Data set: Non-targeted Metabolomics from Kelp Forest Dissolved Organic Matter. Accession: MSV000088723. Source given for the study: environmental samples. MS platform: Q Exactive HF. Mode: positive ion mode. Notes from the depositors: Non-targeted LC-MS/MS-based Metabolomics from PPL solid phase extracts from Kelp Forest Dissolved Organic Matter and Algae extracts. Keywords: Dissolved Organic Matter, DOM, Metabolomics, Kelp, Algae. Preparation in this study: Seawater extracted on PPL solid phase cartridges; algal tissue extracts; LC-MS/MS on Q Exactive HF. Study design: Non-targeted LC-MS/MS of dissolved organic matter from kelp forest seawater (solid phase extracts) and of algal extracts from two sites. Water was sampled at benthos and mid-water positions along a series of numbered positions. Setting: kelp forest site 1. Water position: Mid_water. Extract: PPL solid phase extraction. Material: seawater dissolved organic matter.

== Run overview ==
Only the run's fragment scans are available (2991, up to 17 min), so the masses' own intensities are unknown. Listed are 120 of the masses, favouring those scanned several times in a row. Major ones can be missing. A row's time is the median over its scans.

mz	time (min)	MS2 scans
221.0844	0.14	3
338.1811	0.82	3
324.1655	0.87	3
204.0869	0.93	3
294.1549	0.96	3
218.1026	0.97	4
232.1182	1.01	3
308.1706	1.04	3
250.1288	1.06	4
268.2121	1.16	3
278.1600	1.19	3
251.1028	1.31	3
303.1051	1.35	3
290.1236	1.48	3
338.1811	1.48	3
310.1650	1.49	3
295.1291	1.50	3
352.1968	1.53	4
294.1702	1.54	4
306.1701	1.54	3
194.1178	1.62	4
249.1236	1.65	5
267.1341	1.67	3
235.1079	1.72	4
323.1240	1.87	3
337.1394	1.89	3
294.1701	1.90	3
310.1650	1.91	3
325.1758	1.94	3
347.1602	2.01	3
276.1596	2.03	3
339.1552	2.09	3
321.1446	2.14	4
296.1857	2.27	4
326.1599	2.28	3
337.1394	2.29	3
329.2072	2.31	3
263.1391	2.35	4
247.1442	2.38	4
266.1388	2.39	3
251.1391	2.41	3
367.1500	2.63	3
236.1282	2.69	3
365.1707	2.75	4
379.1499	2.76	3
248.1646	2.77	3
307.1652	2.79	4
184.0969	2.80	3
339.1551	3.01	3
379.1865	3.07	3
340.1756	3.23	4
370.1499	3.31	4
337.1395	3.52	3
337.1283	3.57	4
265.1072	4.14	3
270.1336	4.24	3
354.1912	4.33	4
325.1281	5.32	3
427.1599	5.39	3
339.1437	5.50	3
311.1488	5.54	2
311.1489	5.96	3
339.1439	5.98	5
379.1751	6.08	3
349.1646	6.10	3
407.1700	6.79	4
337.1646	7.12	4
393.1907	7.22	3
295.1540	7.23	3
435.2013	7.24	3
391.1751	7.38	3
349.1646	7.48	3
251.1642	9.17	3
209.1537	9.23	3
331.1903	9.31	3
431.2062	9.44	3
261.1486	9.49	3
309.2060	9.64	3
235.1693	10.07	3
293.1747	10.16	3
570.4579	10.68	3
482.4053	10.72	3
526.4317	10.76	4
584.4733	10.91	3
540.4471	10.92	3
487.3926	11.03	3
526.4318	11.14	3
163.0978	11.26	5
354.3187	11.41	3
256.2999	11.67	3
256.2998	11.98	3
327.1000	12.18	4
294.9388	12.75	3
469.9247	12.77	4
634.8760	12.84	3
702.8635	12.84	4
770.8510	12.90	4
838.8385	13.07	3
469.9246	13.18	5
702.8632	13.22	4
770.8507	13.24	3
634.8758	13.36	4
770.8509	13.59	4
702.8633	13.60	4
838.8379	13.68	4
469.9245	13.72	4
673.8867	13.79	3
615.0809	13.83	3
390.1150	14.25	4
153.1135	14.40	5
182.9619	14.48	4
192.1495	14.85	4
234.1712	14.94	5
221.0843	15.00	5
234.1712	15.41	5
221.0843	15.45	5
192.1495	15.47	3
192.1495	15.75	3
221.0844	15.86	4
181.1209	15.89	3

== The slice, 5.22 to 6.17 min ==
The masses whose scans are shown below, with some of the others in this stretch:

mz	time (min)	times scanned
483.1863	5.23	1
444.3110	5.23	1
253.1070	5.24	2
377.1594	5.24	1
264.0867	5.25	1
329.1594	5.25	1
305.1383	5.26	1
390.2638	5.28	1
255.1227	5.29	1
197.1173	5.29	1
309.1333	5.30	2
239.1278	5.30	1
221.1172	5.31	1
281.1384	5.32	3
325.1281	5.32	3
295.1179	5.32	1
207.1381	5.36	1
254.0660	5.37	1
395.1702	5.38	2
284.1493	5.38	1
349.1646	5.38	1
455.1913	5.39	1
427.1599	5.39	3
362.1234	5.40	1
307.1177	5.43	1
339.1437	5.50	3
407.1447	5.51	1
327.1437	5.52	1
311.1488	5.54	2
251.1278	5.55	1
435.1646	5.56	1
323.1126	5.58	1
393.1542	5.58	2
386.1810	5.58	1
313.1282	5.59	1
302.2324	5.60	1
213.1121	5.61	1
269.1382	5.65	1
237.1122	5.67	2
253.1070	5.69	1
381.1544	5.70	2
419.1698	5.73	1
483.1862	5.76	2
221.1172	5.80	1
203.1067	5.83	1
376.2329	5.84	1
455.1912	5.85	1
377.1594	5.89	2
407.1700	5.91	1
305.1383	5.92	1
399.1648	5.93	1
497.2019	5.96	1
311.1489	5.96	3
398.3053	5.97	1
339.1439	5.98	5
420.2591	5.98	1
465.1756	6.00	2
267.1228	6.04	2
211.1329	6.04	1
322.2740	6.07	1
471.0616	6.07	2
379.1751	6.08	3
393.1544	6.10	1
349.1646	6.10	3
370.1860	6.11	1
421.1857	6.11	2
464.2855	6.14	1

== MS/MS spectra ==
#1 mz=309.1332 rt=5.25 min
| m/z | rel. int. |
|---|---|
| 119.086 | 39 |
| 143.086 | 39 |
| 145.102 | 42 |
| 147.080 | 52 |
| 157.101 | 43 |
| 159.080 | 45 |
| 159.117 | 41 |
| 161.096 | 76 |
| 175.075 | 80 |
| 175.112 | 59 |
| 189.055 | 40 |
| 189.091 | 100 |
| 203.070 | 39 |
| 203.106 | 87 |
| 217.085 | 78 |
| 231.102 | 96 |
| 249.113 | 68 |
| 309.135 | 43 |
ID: C16H21O6+; most likely C16H20O6 as [M+H]+. No structure assigned. Confidence 0.86.
Assigned peaks: 309.135 = precursor; 249.113 = C14H17O4+ loss of C2H4O2; 231.102 = C14H15O3+ loss of C2H6O3; 203.106 = C13H15O2+ loss of C3H6O4; 203.070 = C12H11O3+ loss of C4H10O3; 189.091 = C12H13O2+ loss of C4H8O4; 189.055 = C11H9O3+ loss of C5H12O3; 175.112 = C12H15O+ loss of C4H6O5; 175.075 = C11H11O2+ loss of C5H10O4; 161.096 = C11H13O+ loss of C5H8O5; 159.117 = C12H15+ loss of C4H6O6; 159.080 = C11H11O+ loss of C5H10O5; 157.101 = C12H13+ loss of C4H8O6; 147.080 = C10H11O+ loss of C6H10O5; 145.102 = C11H13+ loss of C5H8O6; 143.086 = C11H11+ loss of C5H10O6; 119.086 = C9H11+ loss of C7H10O6

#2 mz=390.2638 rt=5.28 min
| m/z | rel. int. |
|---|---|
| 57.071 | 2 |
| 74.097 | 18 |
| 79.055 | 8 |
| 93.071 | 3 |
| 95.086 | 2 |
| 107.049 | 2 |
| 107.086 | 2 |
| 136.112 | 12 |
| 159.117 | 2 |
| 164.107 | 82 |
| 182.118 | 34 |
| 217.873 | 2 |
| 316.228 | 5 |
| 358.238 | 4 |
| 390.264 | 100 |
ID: The ion is C23H36NO4+. Confidence 0.98.
Assigned peaks: 390.264 = precursor; 358.238 = C22H32NO3+ loss of CH4O; 316.228 = C20H30NO2+ loss of C3H6O2; 182.118 = C10H16NO2+; 164.107 = C10H14NO+; 136.112 = C9H14N+; 79.055 = C6H7+; 74.097 = C4H12N+

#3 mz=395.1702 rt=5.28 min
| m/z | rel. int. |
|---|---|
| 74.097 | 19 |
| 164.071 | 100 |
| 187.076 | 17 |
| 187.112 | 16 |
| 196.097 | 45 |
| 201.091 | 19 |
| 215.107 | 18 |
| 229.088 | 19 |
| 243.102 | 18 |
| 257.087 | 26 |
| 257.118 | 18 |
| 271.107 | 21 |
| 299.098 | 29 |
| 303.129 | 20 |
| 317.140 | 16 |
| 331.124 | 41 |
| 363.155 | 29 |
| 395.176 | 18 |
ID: The ion is C20H27O8+. This ion alone may not settle the call.

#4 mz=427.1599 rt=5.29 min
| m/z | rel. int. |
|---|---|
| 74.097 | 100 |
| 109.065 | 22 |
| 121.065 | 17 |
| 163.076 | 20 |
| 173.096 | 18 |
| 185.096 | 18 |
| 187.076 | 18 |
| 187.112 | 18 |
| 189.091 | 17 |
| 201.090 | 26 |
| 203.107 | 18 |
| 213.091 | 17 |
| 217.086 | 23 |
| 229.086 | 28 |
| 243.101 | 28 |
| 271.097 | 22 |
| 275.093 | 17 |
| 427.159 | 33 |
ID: Best ion formula, uncertain: C20H27O10+. Confidence 0.59.
Assigned peaks: 427.159 = precursor; 275.093 = C15H15O5+ loss of C5H12O5; 243.101 = C15H15O3+ loss of C5H12O7; 229.086 = C14H13O3+ loss of C6H14O7; 217.086 = C13H13O3+; 213.091 = C14H13O2+; 203.107 = C13H15O2+; 189.091 = C12H13O2+; 187.112 = C13H15O+; 187.076 = C12H11O2+; 185.096 = C13H13O+; 173.096 = C12H13O+; 163.076 = C10H11O2+; 121.065 = C8H9O+; 109.065 = C7H9O+

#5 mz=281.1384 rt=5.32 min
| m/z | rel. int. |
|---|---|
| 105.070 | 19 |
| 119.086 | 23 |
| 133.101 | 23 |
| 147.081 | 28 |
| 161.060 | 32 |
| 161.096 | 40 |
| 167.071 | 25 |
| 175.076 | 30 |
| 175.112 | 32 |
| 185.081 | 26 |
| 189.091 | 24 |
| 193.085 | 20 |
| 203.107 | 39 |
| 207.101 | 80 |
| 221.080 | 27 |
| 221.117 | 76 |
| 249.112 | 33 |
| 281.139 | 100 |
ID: C15H21O5+; most likely C15H20O5 as [M+H]+. No structure assigned. Confidence 0.85.
Assigned peaks: 281.139 = precursor; 249.112 = C14H17O4+ loss of CH4O; 221.117 = C13H17O3+ loss of C2H4O2; 207.101 = C12H15O3+ loss of C3H6O2; 203.107 = C13H15O2+ loss of C2H6O3; 189.091 = C12H13O2+ loss of C3H8O3; 185.081 = C9H13O4+ loss of C6H8O; 175.112 = C12H15O+ loss of C3H6O4; 175.076 = C11H11O2+ loss of C4H10O3; 167.071 = C9H11O3+ loss of C6H10O2; 161.096 = C11H13O+ loss of C4H8O4; 161.060 = C10H9O2+ loss of C5H12O3; 147.081 = C10H11O+ loss of C5H10O4; 133.101 = C10H13+ loss of C5H8O5; 119.086 = C9H11+ loss of C6H10O5; 105.070 = C8H9+ loss of C7H12O5

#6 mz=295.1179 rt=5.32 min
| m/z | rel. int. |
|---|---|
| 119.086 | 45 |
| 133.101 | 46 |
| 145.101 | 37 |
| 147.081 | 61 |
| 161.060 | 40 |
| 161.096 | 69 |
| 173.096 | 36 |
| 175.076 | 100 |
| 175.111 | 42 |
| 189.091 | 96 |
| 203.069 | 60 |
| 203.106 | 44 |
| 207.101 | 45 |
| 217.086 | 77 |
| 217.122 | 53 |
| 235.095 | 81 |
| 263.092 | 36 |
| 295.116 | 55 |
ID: Precursor loses CH4O to 263.092, C6H8O6 to 119.086. Low-mass fragments fit 133.101 C10H13+, 119.086 C9H11+.

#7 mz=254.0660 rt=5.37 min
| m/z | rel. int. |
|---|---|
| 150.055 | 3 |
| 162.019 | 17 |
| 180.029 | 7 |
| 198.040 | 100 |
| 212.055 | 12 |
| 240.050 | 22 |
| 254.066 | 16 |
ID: C11H12NO6+; most likely C11H11NO6 as [M+H]+. No structure assigned. Confidence 0.96. Class: Pyridines and derivatives.
Candidates for C11H11NO6 [M+H]+, with the chance of each: trimethyl pyridine-2,4,6-tricarboxylate, COC(=O)c1cc(C(=O)OC)nc(C(=O)OC)c1 42%; 2-[2,6-bis(methoxycarbonyl)-4-pyridinyl]acetic acid, COC(=O)c1cc(CC(=O)O)cc(C(=O)OC)n1 4%; dimethyl 4-acetyloxypyridine-2,6-dicarboxylate, COC(=O)c1cc(OC(C)=O)cc(C(=O)OC)n1 4%; none of these 50%
Assigned peaks: 254.066 = precursor; 240.050 = C10H10NO6+ loss of CH2; 212.055 = C9H10NO5+ loss of C2H2O; 198.040 = C8H8NO5+ loss of C3H4O; 180.029 = C8H6NO4+ loss of C3H6O2

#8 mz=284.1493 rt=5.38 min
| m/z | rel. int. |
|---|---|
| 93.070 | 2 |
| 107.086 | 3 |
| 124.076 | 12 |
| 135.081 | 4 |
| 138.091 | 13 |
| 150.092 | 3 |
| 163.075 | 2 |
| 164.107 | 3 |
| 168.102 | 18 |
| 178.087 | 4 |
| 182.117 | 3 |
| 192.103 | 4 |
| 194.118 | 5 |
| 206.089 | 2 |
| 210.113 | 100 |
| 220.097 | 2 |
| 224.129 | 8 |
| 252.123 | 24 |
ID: C14H22NO5+; most likely C14H21NO5 as [M+H]+. No structure assigned. Confidence 0.85.
Assigned peaks: 252.123 = C13H18NO4+ loss of CH4O; 224.129 = C12H18NO3+ loss of C2H4O2; 210.113 = C11H16NO3+ loss of C3H6O2; 194.118 = C11H16NO2+ loss of C3H6O3; 168.102 = C9H14NO2+ loss of C5H8O3; 138.091 = C8H12NO+ loss of C6H10O4; 124.076 = C7H10NO+ loss of C7H12O4

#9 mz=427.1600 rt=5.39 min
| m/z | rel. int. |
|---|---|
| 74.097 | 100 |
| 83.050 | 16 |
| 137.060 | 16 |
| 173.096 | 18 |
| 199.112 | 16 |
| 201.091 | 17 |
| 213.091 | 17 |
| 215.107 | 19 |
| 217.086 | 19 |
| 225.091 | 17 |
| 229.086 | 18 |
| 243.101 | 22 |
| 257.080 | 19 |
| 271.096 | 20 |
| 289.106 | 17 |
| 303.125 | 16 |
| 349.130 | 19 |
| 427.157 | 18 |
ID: Best ion formula, uncertain: C20H27O10+. Confidence 0.57.
Assigned peaks: 427.157 = precursor; 349.130 = C18H21O7+ loss of C2H6O3; 229.086 = C14H13O3+ loss of C6H14O7; 225.091 = C15H13O2+; 217.086 = C13H13O3+; 215.107 = C14H15O2+; 213.091 = C14H13O2+; 201.091 = C13H13O2+; 199.112 = C14H15O+; 173.096 = C12H13O+; 137.060 = C8H9O2+; 83.050 = C5H7O+

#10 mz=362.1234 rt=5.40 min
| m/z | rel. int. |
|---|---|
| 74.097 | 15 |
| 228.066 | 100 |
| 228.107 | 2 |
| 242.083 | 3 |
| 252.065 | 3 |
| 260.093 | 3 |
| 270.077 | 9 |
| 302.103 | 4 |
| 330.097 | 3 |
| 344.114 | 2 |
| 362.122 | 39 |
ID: C18H20NO7+; most likely C18H19NO7 as [M+H]+. No structure assigned. Confidence 0.90.
Assigned peaks: 362.122 = precursor; 270.077 = C15H12NO4+ loss of C3H8O3; 228.066 = C13H10NO3+ loss of C5H10O4; 74.097 = C4H12N+

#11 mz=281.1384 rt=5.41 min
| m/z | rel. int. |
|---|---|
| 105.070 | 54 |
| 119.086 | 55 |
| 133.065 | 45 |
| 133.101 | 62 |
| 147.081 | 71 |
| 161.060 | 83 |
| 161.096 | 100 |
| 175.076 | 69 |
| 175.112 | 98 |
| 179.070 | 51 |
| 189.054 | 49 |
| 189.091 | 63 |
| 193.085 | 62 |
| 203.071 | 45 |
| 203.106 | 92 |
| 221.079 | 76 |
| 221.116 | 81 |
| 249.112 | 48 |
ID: C15H21O5+; most likely C15H20O5 as [M+H]+. No structure assigned. Confidence 0.85.
Assigned peaks: 203.106 = C13H15O2+ loss of C2H6O3; 203.071 = C12H11O3+; 189.091 = C12H13O2+ loss of C3H8O3; 179.070 = C10H11O3+ loss of C5H10O2; 175.112 = C12H15O+ loss of C3H6O4; 175.076 = C11H11O2+ loss of C4H10O3; 161.096 = C11H13O+ loss of C4H8O4; 161.060 = C10H9O2+ loss of C5H12O3; 147.081 = C10H11O+ loss of C5H10O4; 133.101 = C10H13+ loss of C5H8O5; 133.065 = C9H9O+ loss of C6H12O4; 119.086 = C9H11+ loss of C6H10O5; 105.070 = C8H9+ loss of C7H12O5

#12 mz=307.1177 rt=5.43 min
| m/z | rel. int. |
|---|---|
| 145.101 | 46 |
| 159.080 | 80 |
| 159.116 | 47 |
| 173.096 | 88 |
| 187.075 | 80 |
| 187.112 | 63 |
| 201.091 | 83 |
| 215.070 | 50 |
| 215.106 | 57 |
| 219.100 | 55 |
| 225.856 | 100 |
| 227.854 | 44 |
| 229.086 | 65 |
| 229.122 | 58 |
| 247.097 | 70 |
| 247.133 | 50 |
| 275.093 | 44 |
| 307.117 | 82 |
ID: The ion is C16H19O6+. Confidence 0.99.
Assigned peaks: 307.117 = precursor; 275.093 = C15H15O5+ loss of CH4O; 247.097 = C14H15O4+ loss of C2H4O2; 229.122 = C15H17O2+ loss of CH2O4; 229.086 = C14H13O3+ loss of C2H6O3; 215.106 = C14H15O2+ loss of C2H4O4; 201.091 = C13H13O2+ loss of C3H6O4; 187.112 = C13H15O+ loss of C3H4O5; 187.075 = C12H11O2+ loss of C4H8O4; 173.096 = C12H13O+ loss of C4H6O5; 159.116 = C12H15+ loss of C4H4O6; 159.080 = C11H11O+ loss of C5H8O5; 145.101 = C11H13+ loss of C5H6O6

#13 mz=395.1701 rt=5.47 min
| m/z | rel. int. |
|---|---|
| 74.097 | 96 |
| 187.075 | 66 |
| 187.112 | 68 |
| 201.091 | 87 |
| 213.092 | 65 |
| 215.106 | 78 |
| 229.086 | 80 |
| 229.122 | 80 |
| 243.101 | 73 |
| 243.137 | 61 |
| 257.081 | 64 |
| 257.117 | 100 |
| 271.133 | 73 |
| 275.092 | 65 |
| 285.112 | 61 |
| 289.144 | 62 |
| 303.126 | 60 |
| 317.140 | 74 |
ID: C20H27O8+; most likely C20H26O8 as [M+H]+. No structure assigned. Confidence 0.94.
Assigned peaks: 317.140 = C18H21O5+ loss of C2H6O3; 289.144 = C17H21O4+ loss of C3H6O4; 285.112 = C17H17O4+; 275.092 = C15H15O5+ loss of C5H12O3; 271.133 = C17H19O3+ loss of C3H8O5; 257.117 = C16H17O3+ loss of C4H10O5; 229.122 = C15H17O2+ loss of C5H10O6; 213.092 = C14H13O2+ loss of C6H14O6; 201.091 = C13H13O2+ loss of C7H14O6; 187.112 = C13H15O+; 187.075 = C12H11O2+

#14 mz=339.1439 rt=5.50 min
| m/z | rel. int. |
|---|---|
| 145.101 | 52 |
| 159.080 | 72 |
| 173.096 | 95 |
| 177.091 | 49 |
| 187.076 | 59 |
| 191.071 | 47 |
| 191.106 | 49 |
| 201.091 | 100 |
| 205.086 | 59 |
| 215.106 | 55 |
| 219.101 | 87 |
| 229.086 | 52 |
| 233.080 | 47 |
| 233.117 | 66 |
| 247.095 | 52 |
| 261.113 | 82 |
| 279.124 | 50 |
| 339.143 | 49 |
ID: C17H23O7+; most likely C17H22O7 as [M+H]+. No structure assigned. Confidence 0.95.
Assigned peaks: 339.143 = precursor; 279.124 = C15H19O5+ loss of C2H4O2; 261.113 = C15H17O4+ loss of C2H6O3; 233.080 = C13H13O4+ loss of C4H10O3; 229.086 = C14H13O3+; 215.106 = C14H15O2+ loss of C3H8O5; 205.086 = C12H13O3+ loss of C5H10O4; 201.091 = C13H13O2+ loss of C4H10O5; 191.071 = C11H11O3+ loss of C6H12O4; 187.076 = C12H11O2+ loss of C5H12O5; 177.091 = C11H13O2+ loss of C6H10O5; 173.096 = C12H13O+ loss of C5H10O6; 159.080 = C11H11O+ loss of C6H12O6; 145.101 = C11H13+ loss of C6H10O7

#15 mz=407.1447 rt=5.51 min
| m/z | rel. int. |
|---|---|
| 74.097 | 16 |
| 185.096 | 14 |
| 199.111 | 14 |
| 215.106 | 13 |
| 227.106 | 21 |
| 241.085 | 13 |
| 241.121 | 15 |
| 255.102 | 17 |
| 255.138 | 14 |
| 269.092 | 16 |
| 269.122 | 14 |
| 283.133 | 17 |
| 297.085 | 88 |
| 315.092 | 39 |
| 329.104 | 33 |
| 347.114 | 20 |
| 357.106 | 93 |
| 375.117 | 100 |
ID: Unassigned.

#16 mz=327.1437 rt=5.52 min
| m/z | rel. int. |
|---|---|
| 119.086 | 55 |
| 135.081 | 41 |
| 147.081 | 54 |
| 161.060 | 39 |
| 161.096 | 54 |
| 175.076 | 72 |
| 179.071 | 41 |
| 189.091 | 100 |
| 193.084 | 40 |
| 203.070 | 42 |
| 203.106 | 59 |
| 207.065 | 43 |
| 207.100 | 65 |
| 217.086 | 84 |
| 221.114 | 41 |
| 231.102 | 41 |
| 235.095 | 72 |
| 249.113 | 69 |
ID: C16H23O7+; most likely C16H22O7 as [M+H]+. No structure assigned. Confidence 0.86.
Assigned peaks: 249.113 = C14H17O4+ loss of C2H6O3; 231.102 = C14H15O3+; 217.086 = C13H13O3+; 207.065 = C11H11O4+ loss of C5H12O3; 203.106 = C13H15O2+ loss of C3H8O5; 189.091 = C12H13O2+ loss of C4H10O5; 179.071 = C10H11O3+ loss of C6H12O4; 175.076 = C11H11O2+ loss of C5H12O5; 161.096 = C11H13O+ loss of C5H10O6; 161.060 = C10H9O2+ loss of C6H14O5; 147.081 = C10H11O+ loss of C6H12O6; 135.081 = C9H11O+ loss of C7H12O6; 119.086 = C9H11+

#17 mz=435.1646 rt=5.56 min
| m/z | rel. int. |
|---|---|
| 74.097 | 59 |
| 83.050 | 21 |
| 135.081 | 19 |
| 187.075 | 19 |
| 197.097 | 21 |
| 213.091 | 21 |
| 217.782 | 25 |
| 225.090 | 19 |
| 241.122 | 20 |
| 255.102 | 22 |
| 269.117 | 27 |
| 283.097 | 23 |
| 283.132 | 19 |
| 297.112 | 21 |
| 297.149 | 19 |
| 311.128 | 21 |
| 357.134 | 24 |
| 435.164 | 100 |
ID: Best ion formula, uncertain: C22H27O9+. This spectrum alone may not be enough to confirm it. Confidence 0.56.
Assigned peaks: 435.164 = precursor; 357.134 = C20H21O6+ loss of C2H6O3; 311.128 = C19H19O4+ loss of C3H8O5; 297.149 = C19H21O3+ loss of C3H6O6; 283.097 = C17H15O4+ loss of C5H12O5; 255.102 = C16H15O3+ loss of C6H12O6; 241.122 = C16H17O2+ loss of C6H10O7; 213.091 = C14H13O2+; 197.097 = C14H13O+; 187.075 = C12H11O2+; 135.081 = C9H11O+; 83.050 = C5H7O+

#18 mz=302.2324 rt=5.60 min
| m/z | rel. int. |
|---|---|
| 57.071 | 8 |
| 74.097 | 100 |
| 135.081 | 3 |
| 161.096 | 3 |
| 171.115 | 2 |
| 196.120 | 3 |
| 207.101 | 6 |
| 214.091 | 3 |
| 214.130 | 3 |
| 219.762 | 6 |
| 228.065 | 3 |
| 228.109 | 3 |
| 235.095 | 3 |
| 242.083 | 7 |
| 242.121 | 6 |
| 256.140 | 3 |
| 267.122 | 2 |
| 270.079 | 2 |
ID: Best ion formula, uncertain: C16H32NO4+. Confidence 0.89.
Candidates for C16H31NO4 [M+H]+, with the chance of each: N,N-diethyl-2-(6-methoxy-6-pentyldioxan-3-yl)acetamide, CCCCCC1(OC)CCC(CC(=O)N(CC)CC)OO1 7%; N-butyl-2-(6-methoxy-6-pentyldioxan-3-yl)acetamide, CCCCCC1(OC)CCC(CC(=O)NCCCC)OO1 4%; none of these 89%
Assigned peaks: 74.097 = C4H12N+; 57.071 = C4H9+

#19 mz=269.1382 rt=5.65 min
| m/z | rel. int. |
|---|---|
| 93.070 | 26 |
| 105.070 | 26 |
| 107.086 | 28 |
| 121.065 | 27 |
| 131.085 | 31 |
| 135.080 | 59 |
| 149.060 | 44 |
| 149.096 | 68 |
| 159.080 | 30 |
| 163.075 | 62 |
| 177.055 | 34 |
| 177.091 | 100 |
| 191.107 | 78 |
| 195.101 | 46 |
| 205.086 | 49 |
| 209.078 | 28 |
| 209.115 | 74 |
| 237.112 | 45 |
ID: C14H21O5+; most likely C14H20O5 as [M+H]+. No structure assigned. Confidence 0.88.
Candidates for C14H20O5 [M+H]+, with the chance of each: COC(=O)CC=CCC1C(=O)CCC1CC(=O)OC 26%; none of these 74%
Assigned peaks: 237.112 = C13H17O4+ loss of CH4O; 205.086 = C12H13O3+; 195.101 = C11H15O3+ loss of C3H6O2; 191.107 = C12H15O2+ loss of C2H6O3; 177.091 = C11H13O2+ loss of C3H8O3; 163.075 = C10H11O2+ loss of C4H10O3; 159.080 = C11H11O+; 149.096 = C10H13O+ loss of C4H8O4; 149.060 = C9H9O2+ loss of C5H12O3; 135.080 = C9H11O+ loss of C5H10O4; 131.085 = C10H11+ loss of C4H10O5; 121.065 = C8H9O+ loss of C6H12O4; 107.086 = C8H11+ loss of C6H10O5; 105.070 = C8H9+ loss of C6H12O5; 93.070 = C7H9+ loss of C7H12O5

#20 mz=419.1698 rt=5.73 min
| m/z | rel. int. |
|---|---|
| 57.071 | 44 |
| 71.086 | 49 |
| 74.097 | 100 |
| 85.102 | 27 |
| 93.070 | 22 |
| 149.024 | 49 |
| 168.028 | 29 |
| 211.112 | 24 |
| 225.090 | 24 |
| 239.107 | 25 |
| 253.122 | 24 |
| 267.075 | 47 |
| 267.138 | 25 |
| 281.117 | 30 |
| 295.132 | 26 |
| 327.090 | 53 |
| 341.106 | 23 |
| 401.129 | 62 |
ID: Precursor loses C6H12O6 to 239.107. Low-mass fragments fit 93.070 C7H9+, 85.102 C6H13+, 74.097 C4H12N+, 71.086 C5H11+, 57.071 C4H9+.

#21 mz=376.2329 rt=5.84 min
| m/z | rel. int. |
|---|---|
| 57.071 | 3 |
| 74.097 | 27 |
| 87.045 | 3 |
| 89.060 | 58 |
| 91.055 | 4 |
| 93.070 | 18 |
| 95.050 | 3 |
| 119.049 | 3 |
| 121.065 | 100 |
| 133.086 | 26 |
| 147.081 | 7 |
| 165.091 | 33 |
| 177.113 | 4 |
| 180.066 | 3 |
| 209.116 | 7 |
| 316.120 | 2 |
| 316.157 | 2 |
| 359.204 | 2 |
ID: The ion is C18H34NO7+. Confidence 1.00.
Assigned peaks: 177.113 = C8H17O4+ loss of C10H17NO3; 165.091 = C10H13O2+; 147.081 = C10H11O+; 133.086 = C6H13O3+; 121.065 = C8H9O+; 93.070 = C7H9+; 91.055 = C7H7+; 89.060 = C4H9O2+

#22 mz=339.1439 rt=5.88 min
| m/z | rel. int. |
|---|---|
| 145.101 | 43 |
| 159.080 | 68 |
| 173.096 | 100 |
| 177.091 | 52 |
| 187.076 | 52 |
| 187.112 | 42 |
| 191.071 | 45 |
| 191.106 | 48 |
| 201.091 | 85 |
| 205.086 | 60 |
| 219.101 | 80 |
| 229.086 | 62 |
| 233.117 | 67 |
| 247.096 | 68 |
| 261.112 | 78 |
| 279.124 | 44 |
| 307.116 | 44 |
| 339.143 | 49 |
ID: C17H23O7+; most likely C17H22O7 as [M+H]+. No structure assigned. Confidence 0.94.
Assigned peaks: 339.143 = precursor; 279.124 = C15H19O5+ loss of C2H4O2; 261.112 = C15H17O4+ loss of C2H6O3; 247.096 = C14H15O4+ loss of C3H8O3; 233.117 = C14H17O3+ loss of C3H6O4; 229.086 = C14H13O3+; 205.086 = C12H13O3+ loss of C5H10O4; 201.091 = C13H13O2+ loss of C4H10O5; 191.106 = C12H15O2+ loss of C5H8O5; 191.071 = C11H11O3+ loss of C6H12O4; 187.112 = C13H15O+ loss of C4H8O6; 187.076 = C12H11O2+ loss of C5H12O5; 177.091 = C11H13O2+ loss of C6H10O5; 173.096 = C12H13O+ loss of C5H10O6; 159.080 = C11H11O+ loss of C6H12O6; 145.101 = C11H13+ loss of C6H10O7

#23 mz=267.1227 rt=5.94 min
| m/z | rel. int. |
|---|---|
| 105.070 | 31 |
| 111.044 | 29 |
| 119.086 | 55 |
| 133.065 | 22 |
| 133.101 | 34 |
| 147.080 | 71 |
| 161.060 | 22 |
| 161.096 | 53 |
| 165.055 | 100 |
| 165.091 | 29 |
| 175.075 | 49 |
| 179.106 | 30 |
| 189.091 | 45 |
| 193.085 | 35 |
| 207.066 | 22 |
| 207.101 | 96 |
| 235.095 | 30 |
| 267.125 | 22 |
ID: The ion is C14H19O5+. Confidence 0.99.
Assigned peaks: 267.125 = precursor; 207.066 = C11H11O4+ loss of C3H8O; 189.091 = C12H13O2+ loss of C2H6O3; 175.075 = C11H11O2+ loss of C3H8O3; 165.091 = C10H13O2+ loss of C4H6O3; 165.055 = C9H9O3+ loss of C5H10O2; 161.096 = C11H13O+ loss of C3H6O4; 161.060 = C10H9O2+ loss of C4H10O3; 147.080 = C10H11O+ loss of C4H8O4; 133.101 = C10H13+ loss of C4H6O5; 133.065 = C9H9O+ loss of C5H10O4; 119.086 = C9H11+ loss of C5H8O5; 111.044 = C6H7O2+ loss of C8H12O3; 105.070 = C8H9+ loss of C6H10O5

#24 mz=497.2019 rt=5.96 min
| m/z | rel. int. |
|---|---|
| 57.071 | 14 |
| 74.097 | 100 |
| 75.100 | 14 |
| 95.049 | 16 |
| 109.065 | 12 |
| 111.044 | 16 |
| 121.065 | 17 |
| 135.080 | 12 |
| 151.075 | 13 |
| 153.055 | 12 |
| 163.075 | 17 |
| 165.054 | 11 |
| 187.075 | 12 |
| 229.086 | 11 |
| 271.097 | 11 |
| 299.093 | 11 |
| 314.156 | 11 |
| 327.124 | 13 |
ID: Best ion formula, uncertain: C24H33O11+. Confidence 0.79.
Assigned peaks: 271.097 = C16H15O4+; 229.086 = C14H13O3+; 163.075 = C10H11O2+; 153.055 = C8H9O3+; 151.075 = C9H11O2+; 135.080 = C9H11O+; 121.065 = C8H9O+; 111.044 = C6H7O2+; 109.065 = C7H9O+; 95.049 = C6H7O+; 57.071 = C4H9+

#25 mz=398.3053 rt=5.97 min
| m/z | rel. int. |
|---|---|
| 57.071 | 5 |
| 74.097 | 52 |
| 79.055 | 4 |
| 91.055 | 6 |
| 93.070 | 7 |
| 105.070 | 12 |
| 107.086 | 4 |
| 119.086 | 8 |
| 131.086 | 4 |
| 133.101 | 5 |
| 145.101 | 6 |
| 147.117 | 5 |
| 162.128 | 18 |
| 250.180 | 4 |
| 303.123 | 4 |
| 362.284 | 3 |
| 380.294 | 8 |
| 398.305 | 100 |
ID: The ion is C26H40NO2+. Confidence 0.99.
Assigned peaks: 398.305 = precursor; 362.284 = C26H36N+ loss of 2 H2O; 162.128 = C11H16N+; 147.117 = C11H15+; 145.101 = C11H13+; 133.101 = C10H13+; 131.086 = C10H11+; 119.086 = C9H11+; 107.086 = C8H11+; 105.070 = C8H9+; 93.070 = C7H9+; 91.055 = C7H7+; 79.055 = C6H7+; 74.097 = C4H12N+; 57.071 = C4H9+

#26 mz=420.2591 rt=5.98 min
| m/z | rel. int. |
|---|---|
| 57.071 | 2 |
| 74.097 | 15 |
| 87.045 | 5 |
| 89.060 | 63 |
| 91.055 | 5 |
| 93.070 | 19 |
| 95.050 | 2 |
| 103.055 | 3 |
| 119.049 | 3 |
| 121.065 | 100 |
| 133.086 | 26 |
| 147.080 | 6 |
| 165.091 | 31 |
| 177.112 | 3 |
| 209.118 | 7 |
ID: Tentatively OCCOCCOCCOCCOCCOCCOCCOc1ccccc1 (C20H34O8, [M+NH4]+). Confidence 0.64.
Candidates for C20H34O8 [M+NH4]+, with the chance of each: OCCOCCOCCOCCOCCOCCOCCOc1ccccc1 64%; none of these 36%
Assigned peaks: 209.118 = C12H17O3+; 165.091 = C10H13O2+; 147.080 = C10H11O+; 133.086 = C6H13O3+; 121.065 = C8H9O+; 93.070 = C7H9+; 91.055 = C7H7+; 89.060 = C4H9O2+; 87.045 = C4H7O2+

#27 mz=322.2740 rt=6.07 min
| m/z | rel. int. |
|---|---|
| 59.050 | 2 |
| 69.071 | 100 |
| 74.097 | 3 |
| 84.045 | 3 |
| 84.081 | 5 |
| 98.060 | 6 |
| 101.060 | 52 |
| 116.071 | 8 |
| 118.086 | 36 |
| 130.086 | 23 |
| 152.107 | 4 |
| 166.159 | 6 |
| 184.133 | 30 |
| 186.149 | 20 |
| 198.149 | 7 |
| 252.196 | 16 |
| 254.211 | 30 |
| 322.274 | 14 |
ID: C20H36NO2+; most likely C20H35NO2 as [M+H]+. No structure assigned. Confidence 0.85.
Assigned peaks: 322.274 = precursor; 254.211 = C15H28NO2+ loss of C5H8; 252.196 = C15H26NO2+ loss of C5H10; 198.149 = C11H20NO2+ loss of C9H16; 186.149 = C10H20NO2+ loss of C10H16; 184.133 = C10H18NO2+ loss of C10H18; 166.159 = C11H20N+ loss of C9H16O2; 130.086 = C6H12NO2+ loss of C14H24; 118.086 = C5H12NO2+; 116.071 = C5H10NO2+; 101.060 = C5H9O2+; 98.060 = C5H8NO+; 84.081 = C5H10N+; 69.071 = C5H9+

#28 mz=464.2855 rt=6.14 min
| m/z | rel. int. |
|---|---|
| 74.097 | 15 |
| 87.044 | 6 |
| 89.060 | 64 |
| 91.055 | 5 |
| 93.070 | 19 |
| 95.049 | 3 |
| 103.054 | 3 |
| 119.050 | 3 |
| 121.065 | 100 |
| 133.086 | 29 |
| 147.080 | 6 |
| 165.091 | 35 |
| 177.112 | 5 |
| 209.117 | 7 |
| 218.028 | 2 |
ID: Tentatively OCCOCCOCCOCCOCCOCCOCCOCCOc1ccccc1 (C22H38O9, [M+NH4]+). Confidence 0.67. Class: Phenol ethers.
Candidates for C22H38O9 [M+NH4]+, with the chance of each: OCCOCCOCCOCCOCCOCCOCCOCCOc1ccccc1 67%; none of these 33%
Assigned peaks: 209.117 = C12H17O3+; 177.112 = C8H17O4+; 165.091 = C10H13O2+; 147.080 = C10H11O+; 133.086 = C6H13O3+; 121.065 = C8H9O+; 93.070 = C7H9+; 91.055 = C7H7+; 89.060 = C4H9O2+; 87.044 = C4H7O2+

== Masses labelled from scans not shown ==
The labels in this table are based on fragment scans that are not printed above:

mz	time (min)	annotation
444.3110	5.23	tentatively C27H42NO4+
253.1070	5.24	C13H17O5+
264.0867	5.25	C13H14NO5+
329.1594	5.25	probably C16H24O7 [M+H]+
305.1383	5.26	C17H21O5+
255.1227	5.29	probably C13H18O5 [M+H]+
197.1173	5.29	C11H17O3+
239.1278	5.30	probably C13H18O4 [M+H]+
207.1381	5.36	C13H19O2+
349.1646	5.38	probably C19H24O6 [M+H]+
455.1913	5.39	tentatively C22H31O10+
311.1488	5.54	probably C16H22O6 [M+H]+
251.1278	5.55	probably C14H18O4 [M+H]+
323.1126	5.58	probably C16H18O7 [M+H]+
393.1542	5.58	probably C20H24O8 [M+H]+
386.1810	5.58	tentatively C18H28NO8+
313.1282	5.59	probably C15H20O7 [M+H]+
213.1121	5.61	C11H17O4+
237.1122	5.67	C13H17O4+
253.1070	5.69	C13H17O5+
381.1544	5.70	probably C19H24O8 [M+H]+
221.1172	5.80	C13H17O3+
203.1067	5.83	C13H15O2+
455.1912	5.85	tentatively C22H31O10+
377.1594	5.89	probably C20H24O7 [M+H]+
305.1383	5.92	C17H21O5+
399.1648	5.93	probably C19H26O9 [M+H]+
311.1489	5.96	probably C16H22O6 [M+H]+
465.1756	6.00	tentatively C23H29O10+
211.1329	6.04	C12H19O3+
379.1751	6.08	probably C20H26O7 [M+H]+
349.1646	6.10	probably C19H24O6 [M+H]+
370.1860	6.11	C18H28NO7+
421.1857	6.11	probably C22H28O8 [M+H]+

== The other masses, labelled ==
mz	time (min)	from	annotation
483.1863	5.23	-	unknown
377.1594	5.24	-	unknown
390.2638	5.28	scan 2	C23H36NO4+
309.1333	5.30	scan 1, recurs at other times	probably C16H20O6 [M+H]+ (perhaps background, or a peak's tail)
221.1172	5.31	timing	probably [M+H-H2O]+ of the molecule that gives 239.1278 (C13H18O4)
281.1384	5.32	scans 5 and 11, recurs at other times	probably C15H20O5 [M+H]+ (perhaps background, or a peak's tail)
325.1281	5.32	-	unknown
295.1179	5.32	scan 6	unknown
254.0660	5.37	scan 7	probably C11H11NO6 [M+H]+
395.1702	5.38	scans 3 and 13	probably C20H26O8 [M+H]+
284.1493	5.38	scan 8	probably C14H21NO5 [M+H]+
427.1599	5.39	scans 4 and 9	tentatively C20H27O10+
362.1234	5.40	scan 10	probably C18H19NO7 [M+H]+
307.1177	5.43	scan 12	C16H19O6+
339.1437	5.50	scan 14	probably C17H22O7 [M+H]+
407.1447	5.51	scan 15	unknown
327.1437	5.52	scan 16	probably C16H22O7 [M+H]+
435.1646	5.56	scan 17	tentatively C22H27O9+
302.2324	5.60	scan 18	tentatively C16H32NO4+
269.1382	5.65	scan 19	probably C14H20O5 [M+H]+
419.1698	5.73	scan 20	unknown
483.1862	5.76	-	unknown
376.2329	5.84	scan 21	C18H34NO7+, in a PEG-type series, so probably a contaminant
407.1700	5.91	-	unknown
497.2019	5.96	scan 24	tentatively C24H33O11+
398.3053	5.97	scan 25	C26H40NO2+
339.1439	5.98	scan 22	probably C17H22O7 [M+H]+
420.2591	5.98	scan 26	tentatively OCCOCCOCCOCCOCCOCCOCCOc1ccccc1, C20H34O8 [M+NH4]+, usually a lab contaminant
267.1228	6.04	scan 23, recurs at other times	C14H19O5+ (perhaps background, or a peak's tail)
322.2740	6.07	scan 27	probably C20H35NO2 [M+H]+
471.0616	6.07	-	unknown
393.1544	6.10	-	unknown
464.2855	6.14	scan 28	tentatively OCCOCCOCCOCCOCCOCCOCCOCCOc1ccccc1, C22H38O9 [M+NH4]+, usually a lab contaminant

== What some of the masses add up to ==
- At 5.30 min, 2 masses probably come from one molecule, C13H18O4: 239.1278 [M+H]+ and 221.1172 [M+H-H2O]+.